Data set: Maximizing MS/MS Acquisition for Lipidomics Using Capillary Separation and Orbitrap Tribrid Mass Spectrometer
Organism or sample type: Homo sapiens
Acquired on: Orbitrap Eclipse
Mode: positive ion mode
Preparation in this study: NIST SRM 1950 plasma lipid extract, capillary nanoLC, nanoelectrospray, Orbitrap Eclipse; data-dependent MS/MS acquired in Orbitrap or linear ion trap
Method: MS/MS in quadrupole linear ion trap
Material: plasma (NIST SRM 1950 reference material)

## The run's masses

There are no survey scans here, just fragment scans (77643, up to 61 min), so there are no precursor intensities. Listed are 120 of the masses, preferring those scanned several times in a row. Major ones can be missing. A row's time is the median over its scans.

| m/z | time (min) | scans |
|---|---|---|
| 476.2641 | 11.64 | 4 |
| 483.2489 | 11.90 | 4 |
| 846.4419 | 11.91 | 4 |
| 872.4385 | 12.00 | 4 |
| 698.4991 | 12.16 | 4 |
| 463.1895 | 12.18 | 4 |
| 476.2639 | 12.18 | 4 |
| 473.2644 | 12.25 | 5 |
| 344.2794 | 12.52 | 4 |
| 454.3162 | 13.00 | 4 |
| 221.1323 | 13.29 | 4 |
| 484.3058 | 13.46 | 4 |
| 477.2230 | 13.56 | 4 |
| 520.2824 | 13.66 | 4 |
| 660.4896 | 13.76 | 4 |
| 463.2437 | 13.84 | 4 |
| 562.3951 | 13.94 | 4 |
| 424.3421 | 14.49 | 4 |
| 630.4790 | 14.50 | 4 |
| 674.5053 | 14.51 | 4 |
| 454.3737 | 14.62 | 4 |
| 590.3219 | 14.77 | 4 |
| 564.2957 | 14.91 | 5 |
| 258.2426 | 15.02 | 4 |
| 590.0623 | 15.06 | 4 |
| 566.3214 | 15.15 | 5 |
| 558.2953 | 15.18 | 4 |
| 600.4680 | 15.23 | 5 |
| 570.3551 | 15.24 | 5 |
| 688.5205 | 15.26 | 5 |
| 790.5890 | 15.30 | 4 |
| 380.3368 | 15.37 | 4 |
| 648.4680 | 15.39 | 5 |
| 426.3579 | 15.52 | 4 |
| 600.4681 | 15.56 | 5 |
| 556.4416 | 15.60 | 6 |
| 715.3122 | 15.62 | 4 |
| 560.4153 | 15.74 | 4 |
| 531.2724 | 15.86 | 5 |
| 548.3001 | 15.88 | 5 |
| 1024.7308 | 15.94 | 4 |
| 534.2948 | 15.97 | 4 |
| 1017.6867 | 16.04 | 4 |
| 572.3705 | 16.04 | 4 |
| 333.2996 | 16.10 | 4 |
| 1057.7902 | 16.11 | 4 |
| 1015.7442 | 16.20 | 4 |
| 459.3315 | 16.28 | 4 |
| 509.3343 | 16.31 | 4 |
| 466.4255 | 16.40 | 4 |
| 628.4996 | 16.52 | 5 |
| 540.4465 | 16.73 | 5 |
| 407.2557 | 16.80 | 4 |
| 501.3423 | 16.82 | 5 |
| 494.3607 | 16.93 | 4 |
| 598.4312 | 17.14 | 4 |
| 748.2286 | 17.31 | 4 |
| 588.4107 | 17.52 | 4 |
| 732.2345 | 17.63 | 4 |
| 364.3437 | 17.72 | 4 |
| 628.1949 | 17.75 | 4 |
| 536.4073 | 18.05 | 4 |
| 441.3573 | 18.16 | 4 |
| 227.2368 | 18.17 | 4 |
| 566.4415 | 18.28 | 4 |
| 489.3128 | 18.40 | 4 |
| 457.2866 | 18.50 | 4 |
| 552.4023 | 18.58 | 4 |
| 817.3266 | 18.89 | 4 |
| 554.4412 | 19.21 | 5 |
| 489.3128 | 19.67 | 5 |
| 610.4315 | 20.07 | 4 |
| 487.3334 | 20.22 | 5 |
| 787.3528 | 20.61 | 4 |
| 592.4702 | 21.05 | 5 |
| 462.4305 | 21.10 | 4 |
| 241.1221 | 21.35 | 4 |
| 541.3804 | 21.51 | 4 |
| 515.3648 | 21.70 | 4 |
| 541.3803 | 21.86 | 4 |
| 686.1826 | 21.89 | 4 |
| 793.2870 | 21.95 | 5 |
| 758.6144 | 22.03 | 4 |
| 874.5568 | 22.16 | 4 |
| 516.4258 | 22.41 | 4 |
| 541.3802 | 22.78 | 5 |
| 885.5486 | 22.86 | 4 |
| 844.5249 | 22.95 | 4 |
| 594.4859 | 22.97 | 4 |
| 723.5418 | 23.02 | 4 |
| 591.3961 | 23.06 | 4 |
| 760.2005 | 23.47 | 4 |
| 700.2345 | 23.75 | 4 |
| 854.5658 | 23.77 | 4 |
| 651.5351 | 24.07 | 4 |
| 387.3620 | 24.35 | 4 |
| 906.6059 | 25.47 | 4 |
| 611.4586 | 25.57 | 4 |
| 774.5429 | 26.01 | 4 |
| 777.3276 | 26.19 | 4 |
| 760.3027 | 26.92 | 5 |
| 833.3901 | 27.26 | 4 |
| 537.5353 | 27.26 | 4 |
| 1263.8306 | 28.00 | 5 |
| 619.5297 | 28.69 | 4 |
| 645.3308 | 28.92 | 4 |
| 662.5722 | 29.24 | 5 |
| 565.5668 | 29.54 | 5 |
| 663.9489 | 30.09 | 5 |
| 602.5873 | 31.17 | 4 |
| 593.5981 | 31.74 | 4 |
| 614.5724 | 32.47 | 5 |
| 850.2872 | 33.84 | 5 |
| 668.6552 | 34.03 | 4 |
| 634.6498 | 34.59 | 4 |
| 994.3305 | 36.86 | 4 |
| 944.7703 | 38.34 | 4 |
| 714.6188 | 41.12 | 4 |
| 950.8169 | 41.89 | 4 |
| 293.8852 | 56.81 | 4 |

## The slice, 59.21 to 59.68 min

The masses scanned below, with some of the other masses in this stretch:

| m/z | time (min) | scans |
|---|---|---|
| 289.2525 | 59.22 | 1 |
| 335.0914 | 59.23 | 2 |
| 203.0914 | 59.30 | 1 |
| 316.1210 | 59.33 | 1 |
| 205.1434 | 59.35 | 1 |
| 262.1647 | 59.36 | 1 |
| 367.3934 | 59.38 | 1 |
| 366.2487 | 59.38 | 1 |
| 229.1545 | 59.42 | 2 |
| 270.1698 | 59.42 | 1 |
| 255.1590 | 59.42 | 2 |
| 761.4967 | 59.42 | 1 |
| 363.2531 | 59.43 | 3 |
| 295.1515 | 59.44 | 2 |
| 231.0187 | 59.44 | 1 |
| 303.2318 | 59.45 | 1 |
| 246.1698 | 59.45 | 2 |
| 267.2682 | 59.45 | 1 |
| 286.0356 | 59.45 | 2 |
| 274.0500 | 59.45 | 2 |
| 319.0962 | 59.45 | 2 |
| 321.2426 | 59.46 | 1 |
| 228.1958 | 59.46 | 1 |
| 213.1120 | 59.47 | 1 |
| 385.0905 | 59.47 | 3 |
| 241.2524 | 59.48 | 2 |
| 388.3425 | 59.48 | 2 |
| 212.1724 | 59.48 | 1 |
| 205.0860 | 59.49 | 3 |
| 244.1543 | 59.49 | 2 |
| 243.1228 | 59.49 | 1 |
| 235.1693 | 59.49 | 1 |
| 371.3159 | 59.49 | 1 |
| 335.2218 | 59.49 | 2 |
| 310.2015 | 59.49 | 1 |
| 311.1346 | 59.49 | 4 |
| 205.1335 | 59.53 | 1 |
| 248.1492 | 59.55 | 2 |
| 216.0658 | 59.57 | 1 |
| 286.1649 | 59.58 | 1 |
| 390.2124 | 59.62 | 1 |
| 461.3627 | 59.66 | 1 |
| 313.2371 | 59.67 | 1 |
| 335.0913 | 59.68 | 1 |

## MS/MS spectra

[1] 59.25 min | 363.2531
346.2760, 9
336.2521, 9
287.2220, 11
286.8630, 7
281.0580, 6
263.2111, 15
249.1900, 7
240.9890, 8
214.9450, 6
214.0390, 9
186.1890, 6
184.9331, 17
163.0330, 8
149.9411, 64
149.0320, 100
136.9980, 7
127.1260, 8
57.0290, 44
Ion formula probably C22H35O4+. Some main peaks are unassigned, so the spectrum may be mixed.

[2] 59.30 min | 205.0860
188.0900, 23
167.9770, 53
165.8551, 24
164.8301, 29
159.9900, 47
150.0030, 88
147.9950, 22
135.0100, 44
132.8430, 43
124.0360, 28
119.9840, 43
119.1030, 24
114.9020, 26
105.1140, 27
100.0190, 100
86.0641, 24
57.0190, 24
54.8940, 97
Ion formula probably C12H13O3+. Some main peaks are unassigned, so the spectrum may be mixed.

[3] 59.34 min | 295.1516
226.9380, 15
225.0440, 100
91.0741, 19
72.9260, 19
Ion formula probably C14H24NaO5+. Another ion of the same compound would help confirm this. Some main peaks are unassigned, so the spectrum may be mixed.

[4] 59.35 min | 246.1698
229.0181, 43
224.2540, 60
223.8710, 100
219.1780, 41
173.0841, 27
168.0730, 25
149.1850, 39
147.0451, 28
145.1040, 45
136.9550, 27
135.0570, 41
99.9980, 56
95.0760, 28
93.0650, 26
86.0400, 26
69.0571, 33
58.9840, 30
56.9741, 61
Ion formula probably C12H24NO4+. Some main peaks are unassigned, so the spectrum may be mixed.

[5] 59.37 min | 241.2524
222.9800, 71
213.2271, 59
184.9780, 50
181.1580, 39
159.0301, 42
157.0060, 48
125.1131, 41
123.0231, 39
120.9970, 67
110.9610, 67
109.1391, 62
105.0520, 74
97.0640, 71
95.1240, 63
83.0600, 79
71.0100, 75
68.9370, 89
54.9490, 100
Ion formula probably C16H33O+. Some main peaks are unassigned, so the spectrum may be mixed.

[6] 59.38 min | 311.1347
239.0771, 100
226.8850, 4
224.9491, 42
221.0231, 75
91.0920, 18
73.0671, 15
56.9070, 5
Reads as siloxane background ion. A better scan would help confirm this. (p = 0.93)

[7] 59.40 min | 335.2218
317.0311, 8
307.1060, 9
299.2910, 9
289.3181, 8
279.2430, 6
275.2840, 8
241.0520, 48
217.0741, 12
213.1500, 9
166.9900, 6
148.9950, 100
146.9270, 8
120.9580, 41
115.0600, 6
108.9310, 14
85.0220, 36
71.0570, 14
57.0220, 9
Ion formula probably C20H31O4+.

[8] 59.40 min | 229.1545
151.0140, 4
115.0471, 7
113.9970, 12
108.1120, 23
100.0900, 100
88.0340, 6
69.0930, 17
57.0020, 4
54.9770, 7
Ion formula probably C11H21N2O3+. A better scan would help confirm this. Some main peaks are unassigned, so the spectrum may be mixed.

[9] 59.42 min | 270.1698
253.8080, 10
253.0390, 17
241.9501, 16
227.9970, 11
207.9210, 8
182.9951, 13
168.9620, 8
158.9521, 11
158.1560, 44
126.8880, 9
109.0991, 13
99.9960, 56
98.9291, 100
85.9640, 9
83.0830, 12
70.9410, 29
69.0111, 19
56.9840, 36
No annotation.

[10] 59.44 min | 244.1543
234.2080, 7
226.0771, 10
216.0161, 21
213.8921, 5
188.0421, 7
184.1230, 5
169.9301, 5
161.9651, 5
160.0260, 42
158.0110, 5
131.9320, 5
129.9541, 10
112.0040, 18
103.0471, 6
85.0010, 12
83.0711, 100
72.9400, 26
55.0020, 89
Ion formula probably C12H22NO4+. Some main peaks are unassigned, so the spectrum may be mixed.

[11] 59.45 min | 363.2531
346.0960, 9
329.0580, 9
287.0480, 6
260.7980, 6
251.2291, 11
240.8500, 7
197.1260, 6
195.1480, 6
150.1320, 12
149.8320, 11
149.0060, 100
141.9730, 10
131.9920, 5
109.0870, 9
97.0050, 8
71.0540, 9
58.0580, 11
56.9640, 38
Ion formula C22H35O4+; adduct and structure open. A better scan would help confirm this. Some main peaks are unassigned, so the spectrum may be mixed.

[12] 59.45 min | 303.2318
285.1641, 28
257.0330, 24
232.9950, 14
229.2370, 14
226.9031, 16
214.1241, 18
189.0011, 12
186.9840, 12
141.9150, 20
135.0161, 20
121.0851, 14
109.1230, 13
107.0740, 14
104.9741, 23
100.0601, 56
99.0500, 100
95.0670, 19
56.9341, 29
Ion formula probably C20H31O2+. Some main peaks are unassigned, so the spectrum may be mixed.

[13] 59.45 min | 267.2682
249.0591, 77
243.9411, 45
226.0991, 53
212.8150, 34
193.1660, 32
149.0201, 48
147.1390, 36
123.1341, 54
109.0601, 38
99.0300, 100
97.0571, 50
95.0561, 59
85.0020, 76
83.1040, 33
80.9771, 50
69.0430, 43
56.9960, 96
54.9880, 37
No annotation.

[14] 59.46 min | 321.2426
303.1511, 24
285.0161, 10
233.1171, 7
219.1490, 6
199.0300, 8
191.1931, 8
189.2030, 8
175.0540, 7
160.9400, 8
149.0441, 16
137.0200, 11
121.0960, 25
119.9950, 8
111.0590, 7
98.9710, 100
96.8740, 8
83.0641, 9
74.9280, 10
Ion formula probably C20H33O3+. Some main peaks are unassigned, so the spectrum may be mixed.

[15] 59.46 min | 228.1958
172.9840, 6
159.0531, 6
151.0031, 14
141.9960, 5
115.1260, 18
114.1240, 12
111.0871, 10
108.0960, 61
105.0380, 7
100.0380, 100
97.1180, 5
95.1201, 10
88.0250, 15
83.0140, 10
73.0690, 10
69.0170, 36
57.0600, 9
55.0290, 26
Ion formula probably C13H26NO2+. Some main peaks are unassigned, so the spectrum may be mixed.

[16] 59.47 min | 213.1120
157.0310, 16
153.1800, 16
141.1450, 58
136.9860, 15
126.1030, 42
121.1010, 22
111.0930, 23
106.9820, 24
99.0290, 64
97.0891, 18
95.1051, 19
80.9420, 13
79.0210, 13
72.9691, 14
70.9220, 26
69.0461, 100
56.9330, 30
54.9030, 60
No annotation.

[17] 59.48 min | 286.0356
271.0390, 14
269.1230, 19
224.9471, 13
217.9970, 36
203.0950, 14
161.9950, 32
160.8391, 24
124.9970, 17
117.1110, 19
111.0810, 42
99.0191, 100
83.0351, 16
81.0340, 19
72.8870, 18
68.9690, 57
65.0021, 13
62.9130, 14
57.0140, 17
No annotation.

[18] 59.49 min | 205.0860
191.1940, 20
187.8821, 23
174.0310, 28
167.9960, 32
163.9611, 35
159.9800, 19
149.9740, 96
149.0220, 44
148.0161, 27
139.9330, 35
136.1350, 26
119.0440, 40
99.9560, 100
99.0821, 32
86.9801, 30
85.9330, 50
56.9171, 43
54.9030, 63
Ion formula probably C12H13O3+. Some main peaks are unassigned, so the spectrum may be mixed.

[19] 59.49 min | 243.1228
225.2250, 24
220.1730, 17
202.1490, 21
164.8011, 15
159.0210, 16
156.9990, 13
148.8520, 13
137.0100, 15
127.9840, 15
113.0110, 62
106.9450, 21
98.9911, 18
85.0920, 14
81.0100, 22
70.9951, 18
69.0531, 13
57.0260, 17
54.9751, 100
Ion formula probably C12H19O5+. Another ion of the same compound would help confirm this. Some main peaks are unassigned, so the spectrum may be mixed.

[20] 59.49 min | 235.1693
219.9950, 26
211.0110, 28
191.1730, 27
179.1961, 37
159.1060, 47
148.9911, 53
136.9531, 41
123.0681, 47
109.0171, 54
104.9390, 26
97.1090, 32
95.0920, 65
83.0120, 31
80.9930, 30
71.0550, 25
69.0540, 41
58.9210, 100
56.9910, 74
Ion formula probably C15H23O2+. Some main peaks are unassigned, so the spectrum may be mixed.

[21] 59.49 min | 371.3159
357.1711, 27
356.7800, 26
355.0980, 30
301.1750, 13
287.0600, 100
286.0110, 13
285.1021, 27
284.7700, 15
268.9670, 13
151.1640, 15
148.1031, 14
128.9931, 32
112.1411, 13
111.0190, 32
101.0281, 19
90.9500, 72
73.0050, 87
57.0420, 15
Unassigned.

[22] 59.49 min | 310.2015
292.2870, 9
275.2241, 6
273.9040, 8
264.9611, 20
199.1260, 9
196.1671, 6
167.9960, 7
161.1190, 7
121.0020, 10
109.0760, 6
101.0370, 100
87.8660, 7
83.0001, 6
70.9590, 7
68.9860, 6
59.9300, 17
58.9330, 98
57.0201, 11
Ion formula probably C17H28NO4+. A better scan would help confirm this. Some main peaks are unassigned, so the spectrum may be mixed.

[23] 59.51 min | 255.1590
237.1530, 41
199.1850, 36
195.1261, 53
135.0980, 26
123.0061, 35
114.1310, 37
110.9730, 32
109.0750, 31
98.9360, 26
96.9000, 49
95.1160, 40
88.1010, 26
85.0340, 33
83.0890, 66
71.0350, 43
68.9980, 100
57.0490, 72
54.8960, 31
No confident match or formula.

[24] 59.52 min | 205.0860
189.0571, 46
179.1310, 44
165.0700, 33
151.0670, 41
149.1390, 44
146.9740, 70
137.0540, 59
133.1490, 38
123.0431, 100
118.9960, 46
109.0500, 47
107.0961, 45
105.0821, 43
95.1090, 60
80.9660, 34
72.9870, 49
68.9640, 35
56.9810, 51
Ion formula probably C12H13O3+. Some main peaks are unassigned, so the spectrum may be mixed.

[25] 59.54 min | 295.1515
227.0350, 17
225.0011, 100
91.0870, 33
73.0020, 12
Ion formula probably C14H24NaO5+. Another ion of the same compound would help confirm this. Some main peaks are unassigned, so the spectrum may be mixed.

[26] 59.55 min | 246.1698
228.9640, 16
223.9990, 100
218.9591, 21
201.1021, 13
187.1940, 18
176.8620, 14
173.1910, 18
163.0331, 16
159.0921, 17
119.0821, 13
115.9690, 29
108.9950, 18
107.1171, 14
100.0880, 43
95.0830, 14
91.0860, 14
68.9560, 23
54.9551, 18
Ion formula probably C12H24NO4+. Some main peaks are unassigned, so the spectrum may be mixed.

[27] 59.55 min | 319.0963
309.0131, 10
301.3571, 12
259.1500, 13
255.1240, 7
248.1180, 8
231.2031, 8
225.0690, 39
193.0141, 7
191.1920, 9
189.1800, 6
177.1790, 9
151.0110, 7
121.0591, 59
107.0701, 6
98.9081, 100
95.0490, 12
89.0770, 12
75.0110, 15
No annotation.

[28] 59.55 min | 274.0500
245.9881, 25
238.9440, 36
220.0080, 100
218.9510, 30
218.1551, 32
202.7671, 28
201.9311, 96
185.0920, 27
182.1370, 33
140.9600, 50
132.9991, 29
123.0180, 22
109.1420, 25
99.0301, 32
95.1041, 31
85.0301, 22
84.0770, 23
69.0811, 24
No confident match or formula.

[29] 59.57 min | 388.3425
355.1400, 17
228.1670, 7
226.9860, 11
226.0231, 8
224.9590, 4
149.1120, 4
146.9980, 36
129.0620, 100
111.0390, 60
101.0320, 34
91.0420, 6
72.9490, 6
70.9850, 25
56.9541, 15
Ion formula probably C22H46NO4+. Some main peaks are unassigned, so the spectrum may be mixed.

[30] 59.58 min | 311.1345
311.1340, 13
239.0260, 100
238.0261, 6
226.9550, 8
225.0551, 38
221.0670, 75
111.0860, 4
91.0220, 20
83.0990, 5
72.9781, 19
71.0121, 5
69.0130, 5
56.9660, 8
Reads as siloxane background ion. A better scan would help confirm this. (p = 0.93)

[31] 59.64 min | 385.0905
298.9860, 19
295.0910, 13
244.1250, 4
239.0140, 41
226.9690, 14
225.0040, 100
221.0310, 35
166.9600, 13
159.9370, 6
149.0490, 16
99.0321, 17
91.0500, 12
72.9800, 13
Reads as siloxane background ion. A better scan would help confirm this. (p = 0.93)

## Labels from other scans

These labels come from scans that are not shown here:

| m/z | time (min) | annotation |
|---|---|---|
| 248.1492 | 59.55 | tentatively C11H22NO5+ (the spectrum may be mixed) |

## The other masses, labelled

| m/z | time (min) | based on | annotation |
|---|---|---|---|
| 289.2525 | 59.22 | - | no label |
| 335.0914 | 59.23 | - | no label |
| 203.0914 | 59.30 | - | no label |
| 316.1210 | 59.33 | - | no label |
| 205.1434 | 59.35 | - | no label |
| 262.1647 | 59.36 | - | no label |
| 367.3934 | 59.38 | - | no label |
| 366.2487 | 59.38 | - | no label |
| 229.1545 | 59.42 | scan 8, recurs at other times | tentatively C11H21N2O3+ (the spectrum may be mixed) (perhaps background, or a peak's tail) |
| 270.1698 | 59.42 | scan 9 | no label |
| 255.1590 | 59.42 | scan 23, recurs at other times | no label (perhaps background, or a peak's tail) |
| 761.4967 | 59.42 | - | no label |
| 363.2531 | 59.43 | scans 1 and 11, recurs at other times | tentatively C22H35O4+ (the spectrum may be mixed) (perhaps background, or a peak's tail) |
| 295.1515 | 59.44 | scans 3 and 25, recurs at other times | tentatively C14H24NaO5+ (the spectrum may be mixed) (perhaps background, or a peak's tail) |
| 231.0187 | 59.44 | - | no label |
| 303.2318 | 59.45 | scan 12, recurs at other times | tentatively C20H31O2+ (the spectrum may be mixed) (perhaps background, or a peak's tail) |
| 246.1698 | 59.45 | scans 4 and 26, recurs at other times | tentatively C12H24NO4+ (the spectrum may be mixed) (perhaps background, or a peak's tail) |
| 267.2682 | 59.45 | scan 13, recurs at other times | no label (perhaps background, or a peak's tail) |
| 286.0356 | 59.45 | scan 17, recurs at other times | no label (perhaps background, or a peak's tail) |
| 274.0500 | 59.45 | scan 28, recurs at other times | no label (perhaps background, or a peak's tail) |
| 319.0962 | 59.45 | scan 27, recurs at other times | no label (perhaps background, or a peak's tail) |
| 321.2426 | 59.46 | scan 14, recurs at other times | tentatively C20H33O3+ (the spectrum may be mixed) (perhaps background, or a peak's tail) |
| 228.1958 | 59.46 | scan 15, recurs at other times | tentatively C13H26NO2+ (the spectrum may be mixed) (perhaps background, or a peak's tail) |
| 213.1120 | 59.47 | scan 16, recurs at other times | no label (perhaps background, or a peak's tail) |
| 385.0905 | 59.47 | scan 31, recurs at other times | probably a siloxane background ion (perhaps background, or a peak's tail) |
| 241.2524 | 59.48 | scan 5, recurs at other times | tentatively C16H33O+ (the spectrum may be mixed) (perhaps background, or a peak's tail) |
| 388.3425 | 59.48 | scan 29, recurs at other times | tentatively C22H46NO4+ (the spectrum may be mixed) (perhaps background, or a peak's tail) |
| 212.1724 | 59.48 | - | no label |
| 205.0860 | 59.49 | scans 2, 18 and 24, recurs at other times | tentatively C12H13O3+ (the spectrum may be mixed) (perhaps background, or a peak's tail) |
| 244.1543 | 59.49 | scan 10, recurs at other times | tentatively C12H22NO4+ (the spectrum may be mixed) (perhaps background, or a peak's tail) |
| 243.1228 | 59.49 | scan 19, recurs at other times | tentatively C12H19O5+ (the spectrum may be mixed) (perhaps background, or a peak's tail) |
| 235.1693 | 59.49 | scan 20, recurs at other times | tentatively C15H23O2+ (the spectrum may be mixed) (perhaps background, or a peak's tail) |
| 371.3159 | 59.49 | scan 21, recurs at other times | no label (perhaps background, or a peak's tail) |
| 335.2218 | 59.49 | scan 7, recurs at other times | tentatively C20H31O4+ (perhaps background, or a peak's tail) |
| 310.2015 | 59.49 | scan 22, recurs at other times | tentatively C17H28NO4+ (the spectrum may be mixed) (perhaps background, or a peak's tail) |
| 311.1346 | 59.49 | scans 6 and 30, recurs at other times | probably a siloxane background ion (perhaps background, or a peak's tail) |
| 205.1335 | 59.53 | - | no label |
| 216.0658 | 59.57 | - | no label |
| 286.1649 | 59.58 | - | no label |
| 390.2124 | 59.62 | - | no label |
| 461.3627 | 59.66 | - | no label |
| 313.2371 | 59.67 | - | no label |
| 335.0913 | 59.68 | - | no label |